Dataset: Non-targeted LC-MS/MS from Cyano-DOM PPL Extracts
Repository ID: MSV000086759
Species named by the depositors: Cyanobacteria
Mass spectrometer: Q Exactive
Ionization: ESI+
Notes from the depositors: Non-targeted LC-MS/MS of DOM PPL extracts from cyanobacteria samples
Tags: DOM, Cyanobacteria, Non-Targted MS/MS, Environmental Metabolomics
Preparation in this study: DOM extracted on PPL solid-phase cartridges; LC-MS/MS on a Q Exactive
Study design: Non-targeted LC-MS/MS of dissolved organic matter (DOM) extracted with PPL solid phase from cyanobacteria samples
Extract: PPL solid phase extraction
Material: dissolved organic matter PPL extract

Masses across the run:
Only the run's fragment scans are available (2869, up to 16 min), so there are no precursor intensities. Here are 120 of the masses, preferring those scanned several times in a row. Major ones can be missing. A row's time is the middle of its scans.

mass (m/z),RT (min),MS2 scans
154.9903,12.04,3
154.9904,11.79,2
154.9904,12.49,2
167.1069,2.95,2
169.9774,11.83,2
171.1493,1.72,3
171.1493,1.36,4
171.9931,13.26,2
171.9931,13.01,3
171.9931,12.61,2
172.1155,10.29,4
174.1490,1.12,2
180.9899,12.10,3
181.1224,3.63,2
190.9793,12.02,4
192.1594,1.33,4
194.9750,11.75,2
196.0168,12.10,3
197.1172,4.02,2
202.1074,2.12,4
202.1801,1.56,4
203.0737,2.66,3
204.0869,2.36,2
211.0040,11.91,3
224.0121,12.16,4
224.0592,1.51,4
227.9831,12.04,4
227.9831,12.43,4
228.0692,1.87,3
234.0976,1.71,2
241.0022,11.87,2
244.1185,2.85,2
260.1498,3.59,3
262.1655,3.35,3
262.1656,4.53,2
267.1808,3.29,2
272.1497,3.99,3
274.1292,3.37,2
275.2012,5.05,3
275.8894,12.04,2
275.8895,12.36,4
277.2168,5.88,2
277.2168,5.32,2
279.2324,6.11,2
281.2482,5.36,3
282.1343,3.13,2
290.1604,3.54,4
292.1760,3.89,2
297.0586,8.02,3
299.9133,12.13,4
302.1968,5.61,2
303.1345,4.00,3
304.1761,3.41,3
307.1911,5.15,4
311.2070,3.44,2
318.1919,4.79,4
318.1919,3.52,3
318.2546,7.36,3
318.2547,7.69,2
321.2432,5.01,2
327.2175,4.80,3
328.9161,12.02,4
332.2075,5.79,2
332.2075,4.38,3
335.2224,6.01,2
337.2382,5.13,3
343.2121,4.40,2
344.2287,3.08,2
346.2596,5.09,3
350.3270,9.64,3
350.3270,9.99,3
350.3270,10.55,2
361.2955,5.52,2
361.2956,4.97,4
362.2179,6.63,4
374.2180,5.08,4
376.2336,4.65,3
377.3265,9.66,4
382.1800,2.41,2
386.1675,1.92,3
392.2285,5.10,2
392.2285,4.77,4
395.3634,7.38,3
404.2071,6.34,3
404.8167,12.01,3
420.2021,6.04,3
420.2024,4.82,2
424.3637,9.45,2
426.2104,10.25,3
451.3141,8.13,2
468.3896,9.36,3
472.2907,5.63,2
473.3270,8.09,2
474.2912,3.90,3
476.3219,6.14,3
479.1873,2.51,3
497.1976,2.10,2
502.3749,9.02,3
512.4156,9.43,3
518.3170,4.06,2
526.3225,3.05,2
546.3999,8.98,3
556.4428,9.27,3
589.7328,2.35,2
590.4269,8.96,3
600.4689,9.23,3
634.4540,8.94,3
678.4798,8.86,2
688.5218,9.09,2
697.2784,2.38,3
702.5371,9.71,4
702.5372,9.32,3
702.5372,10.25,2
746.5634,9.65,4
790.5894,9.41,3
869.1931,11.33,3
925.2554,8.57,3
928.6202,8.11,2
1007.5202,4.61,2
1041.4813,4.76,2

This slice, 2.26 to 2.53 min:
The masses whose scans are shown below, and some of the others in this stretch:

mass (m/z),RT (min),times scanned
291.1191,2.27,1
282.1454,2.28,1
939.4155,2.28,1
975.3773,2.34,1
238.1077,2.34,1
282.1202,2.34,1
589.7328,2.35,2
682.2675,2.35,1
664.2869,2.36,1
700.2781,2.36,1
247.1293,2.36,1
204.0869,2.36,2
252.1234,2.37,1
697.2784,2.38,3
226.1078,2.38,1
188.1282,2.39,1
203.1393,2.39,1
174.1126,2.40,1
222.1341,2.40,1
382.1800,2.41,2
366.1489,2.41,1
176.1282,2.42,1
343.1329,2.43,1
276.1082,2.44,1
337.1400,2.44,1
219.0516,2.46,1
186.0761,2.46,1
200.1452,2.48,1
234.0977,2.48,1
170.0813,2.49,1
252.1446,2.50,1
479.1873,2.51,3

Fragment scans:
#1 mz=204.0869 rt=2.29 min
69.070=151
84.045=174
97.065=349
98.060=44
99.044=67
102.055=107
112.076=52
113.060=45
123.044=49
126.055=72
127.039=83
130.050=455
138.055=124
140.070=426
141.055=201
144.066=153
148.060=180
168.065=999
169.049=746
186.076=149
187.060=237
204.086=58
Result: Ion C8H14NO5+, likely [M+H]+ of C8H13NO5; structure open.
Peak assignments: 69.070 C5H9+ | 84.045 C4H6NO+ | 97.065 C6H9O+ | 98.060 C5H8NO+ | 99.044 C5H7O2+ | 102.055 C4H8NO2+ | 112.076 C6H10NO+ (loss of C2H4O4) | 113.060 C6H9O2+ (loss of C2H5NO3) | 123.044 C7H7O2+ | 126.055 C6H8NO2+ (loss of C2H6O3) | 127.039 C6H7O3+ (loss of C2H7NO2) | 130.050 C5H8NO3+ (loss of C3H6O2) | 138.055 C7H8NO2+ | 140.070 C7H10NO2+ (loss of CH2O2 + H2O) | 141.055 C7H9O3+ (loss of CH5NO2) | 144.066 C6H10NO3+ (loss of C2H4O2) | 148.060 C5H10NO4+ (loss of C3H4O) | 168.065 C8H10NO3+ (loss of 2 H2O) | 169.049 C8H9O4+ (loss of H2O + NH3) | 186.076 C8H12NO4+ (loss of H2O) | 187.060 C8H11O5+ (loss of NH3) | 204.086 C8H14NO5+ precursor

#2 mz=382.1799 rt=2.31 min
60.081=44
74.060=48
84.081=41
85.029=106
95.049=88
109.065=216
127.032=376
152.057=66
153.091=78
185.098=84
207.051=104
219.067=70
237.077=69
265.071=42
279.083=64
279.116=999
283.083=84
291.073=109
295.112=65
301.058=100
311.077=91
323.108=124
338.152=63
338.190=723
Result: Neutral losses: CO2 to 338.190. Fragments with one fitting formula: 109.065 C7H9O+, 95.049 C6H7O+, 85.029 C4H5O2+. Formula candidates: C18H28N3O4S+ 0.15. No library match.

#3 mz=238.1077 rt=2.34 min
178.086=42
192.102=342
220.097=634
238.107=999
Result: Ion C12H16NO4+, likely [M+H]+ of C12H15NO4; structure open.
Peak assignments: 178.086 C10H12NO2+ (loss of C2H4O2) | 192.102 C11H14NO2+ (loss of CH2O2) | 220.097 C12H14NO3+ (loss of H2O) | 238.107 C12H16NO4+ precursor

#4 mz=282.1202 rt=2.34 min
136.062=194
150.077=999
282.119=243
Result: Composition C11H16N5O4+; not identified further.
Peak assignments: 136.062 C5H6N5+ | 150.077 C6H8N5+ | 282.119 C11H16N5O4+ precursor

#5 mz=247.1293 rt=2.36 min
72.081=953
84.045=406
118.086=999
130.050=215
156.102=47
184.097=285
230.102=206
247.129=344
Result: [M+H]+ of C10H18N2O5, probably gamma-glutamylvaline, CC(C)C(NC(=O)CCC(N)C(=O)O)C(=O)O.
Peak assignments: 72.081 C4H10N+ valine immonium | 84.045 C4H6NO+ | 118.086 C5H12NO2+ from *NC(C(=O)O)C(C)C | 130.050 C5H8NO3+ from *C(=O)CCC(N)C(=O)O | 156.102 C8H14NO2+ (loss of C2H5NO3) | 184.097 C9H14NO3+ (loss of CH5NO2) | 230.102 C10H16NO5+ (loss of NH3) | 247.129 C10H19N2O5+ precursor
Possible structures for C10H18N2O5 [M+H]+ (probability): gamma-glutamylvaline, CC(C)C(NC(=O)CCC(N)C(=O)O)C(=O)O 0.71 | 2-amino-5-[[(1S)-1-carboxybutyl]amino]-5-oxopentanoic acid, CCCC(NC(=O)CCC(N)C(=O)O)C(=O)O 0.04 | none of these 0.25

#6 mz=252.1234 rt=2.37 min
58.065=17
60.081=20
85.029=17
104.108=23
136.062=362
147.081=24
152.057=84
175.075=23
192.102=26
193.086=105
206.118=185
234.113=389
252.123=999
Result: Ion C13H18NO4+, likely [M+H]+ of C13H17NO4; structure open.
Peak assignments: 58.065 C3H8N+ | 60.081 C3H10N+ | 85.029 C4H5O2+ | 104.108 C5H14NO+ | 147.081 C10H11O+ | 175.075 C11H11O2+ (loss of C2H7NO2) | 192.102 C11H14NO2+ (loss of C2H4O2) | 193.086 C11H13O3+ (loss of C2H5NO) | 206.118 C12H16NO2+ (loss of CH2O2) | 234.113 C13H16NO3+ (loss of H2O) | 252.123 C13H18NO4+ precursor

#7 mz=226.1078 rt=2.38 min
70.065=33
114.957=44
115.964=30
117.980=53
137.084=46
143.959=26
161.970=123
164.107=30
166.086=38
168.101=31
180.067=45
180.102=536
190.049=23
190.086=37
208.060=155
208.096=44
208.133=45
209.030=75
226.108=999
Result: Ion C11H16NO4+, likely [M+H]+ of C11H15NO4; structure open.
Peak assignments: 70.065 C4H8N+ | 164.107 C10H14NO+ (loss of CH2O3) | 166.086 C9H12NO2+ (loss of C2H4O2) | 168.101 C9H14NO2+ (loss of C2H2O2) | 180.102 C10H14NO2+ (loss of CH2O2) | 190.086 C11H12NO2+ (loss of 2 H2O) | 226.108 C11H16NO4+ precursor

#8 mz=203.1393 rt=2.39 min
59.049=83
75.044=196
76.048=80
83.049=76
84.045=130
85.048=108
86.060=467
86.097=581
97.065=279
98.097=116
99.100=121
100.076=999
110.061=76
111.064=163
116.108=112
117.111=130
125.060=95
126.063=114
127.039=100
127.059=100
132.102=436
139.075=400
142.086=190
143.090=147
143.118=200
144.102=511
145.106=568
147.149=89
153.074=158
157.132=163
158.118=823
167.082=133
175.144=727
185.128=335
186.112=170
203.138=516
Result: Ion C9H19N2O3+, likely [M+H]+ of C9H18N2O3; structure open.
Peak assignments: 59.049 C3H7O+ | 75.044 C3H7O2+ | 83.049 C5H7O+ | 84.045 C4H6NO+ | 86.060 C4H8NO+ | 86.097 C5H12N+ | 97.065 C6H9O+ | 98.097 C6H12N+ | 100.076 C5H10NO+ | 110.061 C6H8NO+ | 116.108 C6H14NO+ (loss of C3H5NO2) | 125.060 C7H9O2+ | 132.102 C6H14NO2+ (loss of C3H5NO) | 139.075 C8H11O2+ | 142.086 C7H12NO2+ (loss of C2H7NO) | 143.118 C7H15N2O+ (loss of C2H4O2) | 144.102 C7H14NO2+ (loss of C2H5NO) | 147.149 C7H19N2O+ (loss of C2O2) | 158.118 C8H16NO2+ (loss of CH3NO) | 175.144 C8H19N2O2+ (loss of CO) | 185.128 C9H17N2O2+ (loss of H2O) | 186.112 C9H16NO3+ (loss of NH3) | 203.138 C9H19N2O3+ precursor

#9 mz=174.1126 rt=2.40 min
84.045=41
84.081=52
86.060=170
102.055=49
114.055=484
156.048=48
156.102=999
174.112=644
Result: Ion C8H16NO3+, likely [M+H]+ of C8H15NO3; structure open. Class: Pyrrolidines.
Peak assignments: 84.045 C4H6NO+ (loss of C4H10O2) | 84.081 C5H10N+ (loss of C3H6O3) | 86.060 C4H8NO+ (loss of C4H8O2) | 102.055 C4H8NO2+ (loss of C4H8O) | 114.055 C5H8NO2+ (loss of C3H8O) | 156.102 C8H14NO2+ (loss of H2O) | 174.112 C8H16NO3+ precursor
Possible structures for C8H15NO3 [M+H]+ (probability): 4-hydroxy-1-(3-hydroxy-2-methylpropyl)pyrrolidin-2-one, CC(CO)CN1CC(O)CC1=O 0.20 | 4-hydroxy-1-(4-hydroxybutyl)pyrrolidin-2-one, O=C1CC(O)CN1CCCCO 0.11 | 4-hydroxy-1-(3-hydroxybutan-2-yl)pyrrolidin-2-one, CC(O)C(C)N1CC(O)CC1=O 0.06 | none of these 0.63

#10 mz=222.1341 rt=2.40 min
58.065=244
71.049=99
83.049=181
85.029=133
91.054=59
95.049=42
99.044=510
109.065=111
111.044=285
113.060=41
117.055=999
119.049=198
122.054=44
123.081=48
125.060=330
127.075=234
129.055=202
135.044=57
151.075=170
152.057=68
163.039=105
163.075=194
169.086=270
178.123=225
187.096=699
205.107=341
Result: Composition C9H20NO5+; not identified further.
Peak assignments: 71.049 C4H7O+ | 83.049 C5H7O+ | 85.029 C4H5O2+ | 91.054 C7H7+ | 95.049 C6H7O+ | 99.044 C5H7O2+ | 109.065 C7H9O+ | 111.044 C6H7O2+ | 113.060 C6H9O2+ | 117.055 C5H9O3+ | 119.049 C8H7O+ | 123.081 C8H11O+ | 125.060 C7H9O2+ | 127.075 C7H11O2+ | 129.055 C6H9O3+ | 151.075 C9H11O2+ | 169.086 C9H13O3+ (loss of 2 H2O + NH3) | 187.096 C9H15O4+ (loss of H2O + NH3) | 205.107 C9H17O5+ (loss of NH3)

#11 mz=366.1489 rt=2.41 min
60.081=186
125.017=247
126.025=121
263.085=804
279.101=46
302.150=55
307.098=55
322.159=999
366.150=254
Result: Neutral losses: CO2 to 322.159. Formula candidates: C17H24N3O4S+ 0.75. If right, neutral C17H23N3O4S, [M+H]+. If C17H24N3O4S+: fragments: 322.159 C16H24N3O2S+, 302.150 C16H20N3O3+, 263.085 C13H15N2O2S+, 125.017 C5H5N2S+, 60.081 C3H10N+. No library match.

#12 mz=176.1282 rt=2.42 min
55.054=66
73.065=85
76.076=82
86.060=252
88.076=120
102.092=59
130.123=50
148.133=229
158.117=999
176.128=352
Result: Ion C8H18NO3+, likely [M+H]+ of C8H17NO3; structure open.
Peak assignments: 55.054 C4H7+ | 73.065 C4H9O+ | 76.076 C3H10NO+ | 86.060 C4H8NO+ (loss of C4H10O2) | 88.076 C4H10NO+ (loss of C4H8O2) | 102.092 C5H12NO+ (loss of C3H6O2) | 130.123 C7H16NO+ (loss of CH2O2) | 148.133 C7H18NO2+ (loss of CO) | 158.117 C8H16NO2+ (loss of H2O) | 176.128 C8H18NO3+ precursor
Possible structures for C8H17NO3 [M+H]+ (probability): O=CN(CCCO)CCCCO (in silico) 0.13 | none of these 0.87

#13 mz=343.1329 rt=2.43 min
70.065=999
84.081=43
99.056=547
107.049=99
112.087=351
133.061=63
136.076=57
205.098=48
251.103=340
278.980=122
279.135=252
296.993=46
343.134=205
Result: Tentative composition C15H23N2O5S+.
Peak assignments: 70.065 C4H8N+ | 84.081 C5H10N+ | 99.056 C4H7N2O+ | 107.049 C7H7O+ | 133.061 C4H9N2O3+ | 136.076 C8H10NO+ | 205.098 C11H13N2O2+ | 251.103 C12H15N2O4+ (loss of C3H8OS) | 279.135 C14H19N2O4+ (loss of CH4OS) | 343.134 C15H23N2O5S+ precursor

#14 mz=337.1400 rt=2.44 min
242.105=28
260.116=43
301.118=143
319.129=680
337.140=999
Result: Ion C16H21N2O6+, likely [M+H]+ of C16H20N2O6; structure open.
Peak assignments: 301.118 C16H17N2O4+ (loss of 2 H2O) | 319.129 C16H19N2O5+ (loss of H2O) | 337.140 C16H21N2O6+ precursor

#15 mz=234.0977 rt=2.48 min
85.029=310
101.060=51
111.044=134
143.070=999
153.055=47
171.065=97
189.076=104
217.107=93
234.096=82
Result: Composition C9H16NO6+; not identified further.
Peak assignments: 85.029 C4H5O2+ | 101.060 C5H9O2+ | 111.044 C6H7O2+ | 143.070 C7H11O3+ (loss of C2H5NO3) | 153.055 C8H9O3+ | 171.065 C8H11O4+ (loss of CH5NO2) | 189.076 C8H13O5+ (loss of CH3NO) | 234.096 C9H16NO6+ precursor

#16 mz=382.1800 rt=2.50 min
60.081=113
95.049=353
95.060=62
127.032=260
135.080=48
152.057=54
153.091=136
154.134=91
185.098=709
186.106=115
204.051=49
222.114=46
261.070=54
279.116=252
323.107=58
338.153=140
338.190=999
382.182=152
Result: Neutral losses: CO2 to 338.190. Fragments with one fitting formula: 154.134 C8H16N3+, 95.060 C5H7N2+, 95.049 C6H7O+, 60.081 C3H10N+. Formula candidates: C18H28N3O4S+ 0.47. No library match.

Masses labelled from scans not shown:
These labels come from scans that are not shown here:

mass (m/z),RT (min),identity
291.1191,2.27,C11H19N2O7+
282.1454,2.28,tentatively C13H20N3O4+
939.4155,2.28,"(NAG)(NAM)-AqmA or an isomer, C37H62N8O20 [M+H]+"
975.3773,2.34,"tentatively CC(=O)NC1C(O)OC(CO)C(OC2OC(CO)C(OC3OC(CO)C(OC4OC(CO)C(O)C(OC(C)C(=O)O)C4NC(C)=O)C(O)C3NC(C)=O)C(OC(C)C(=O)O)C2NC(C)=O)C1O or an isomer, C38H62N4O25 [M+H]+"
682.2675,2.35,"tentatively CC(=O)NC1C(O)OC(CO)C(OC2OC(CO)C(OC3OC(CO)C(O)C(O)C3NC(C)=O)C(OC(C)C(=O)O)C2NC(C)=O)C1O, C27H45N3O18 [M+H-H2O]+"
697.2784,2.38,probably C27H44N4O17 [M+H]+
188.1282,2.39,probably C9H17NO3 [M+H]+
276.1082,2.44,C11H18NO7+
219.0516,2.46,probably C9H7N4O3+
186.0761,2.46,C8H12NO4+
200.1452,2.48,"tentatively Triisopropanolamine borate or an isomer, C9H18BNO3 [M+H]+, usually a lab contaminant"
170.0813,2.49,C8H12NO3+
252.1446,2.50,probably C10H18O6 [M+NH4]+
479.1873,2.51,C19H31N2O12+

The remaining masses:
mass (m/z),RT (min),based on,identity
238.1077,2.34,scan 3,probably C12H15NO4 [M+H]+
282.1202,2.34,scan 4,C11H16N5O4+
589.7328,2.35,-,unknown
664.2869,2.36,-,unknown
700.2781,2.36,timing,probably [M+H]+ of the molecule that gives 682.2675 (C27H45N3O18)
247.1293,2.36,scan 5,"likely gamma-glutamylvaline, C10H18N2O5 [M+H]+"
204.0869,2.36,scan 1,probably C8H13NO5 [M+H]+
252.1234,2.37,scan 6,probably C13H17NO4 [M+H]+
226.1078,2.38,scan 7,probably C11H15NO4 [M+H]+
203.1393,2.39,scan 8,probably C9H18N2O3 [M+H]+
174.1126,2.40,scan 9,probably C8H15NO3 [M+H]+
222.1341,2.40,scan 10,C9H20NO5+
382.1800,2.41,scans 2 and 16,unknown
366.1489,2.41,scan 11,unknown
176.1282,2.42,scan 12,probably C8H17NO3 [M+H]+
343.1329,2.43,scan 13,tentatively C15H23N2O5S+
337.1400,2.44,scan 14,probably C16H20N2O6 [M+H]+
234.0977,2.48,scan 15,C9H16NO6+

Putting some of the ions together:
- At 2.35 min, 2 masses probably come from one molecule, tentatively CC(=O)NC1C(O)OC(CO)C(OC2OC(CO)C(OC3OC(CO)C(O)C(O)C3NC(C)=O)C(OC(C)C(=O)O)C2NC(C)=O)C1O (C27H45N3O18): 682.2675 [M+H-H2O]+ and 700.2781 [M+H]+.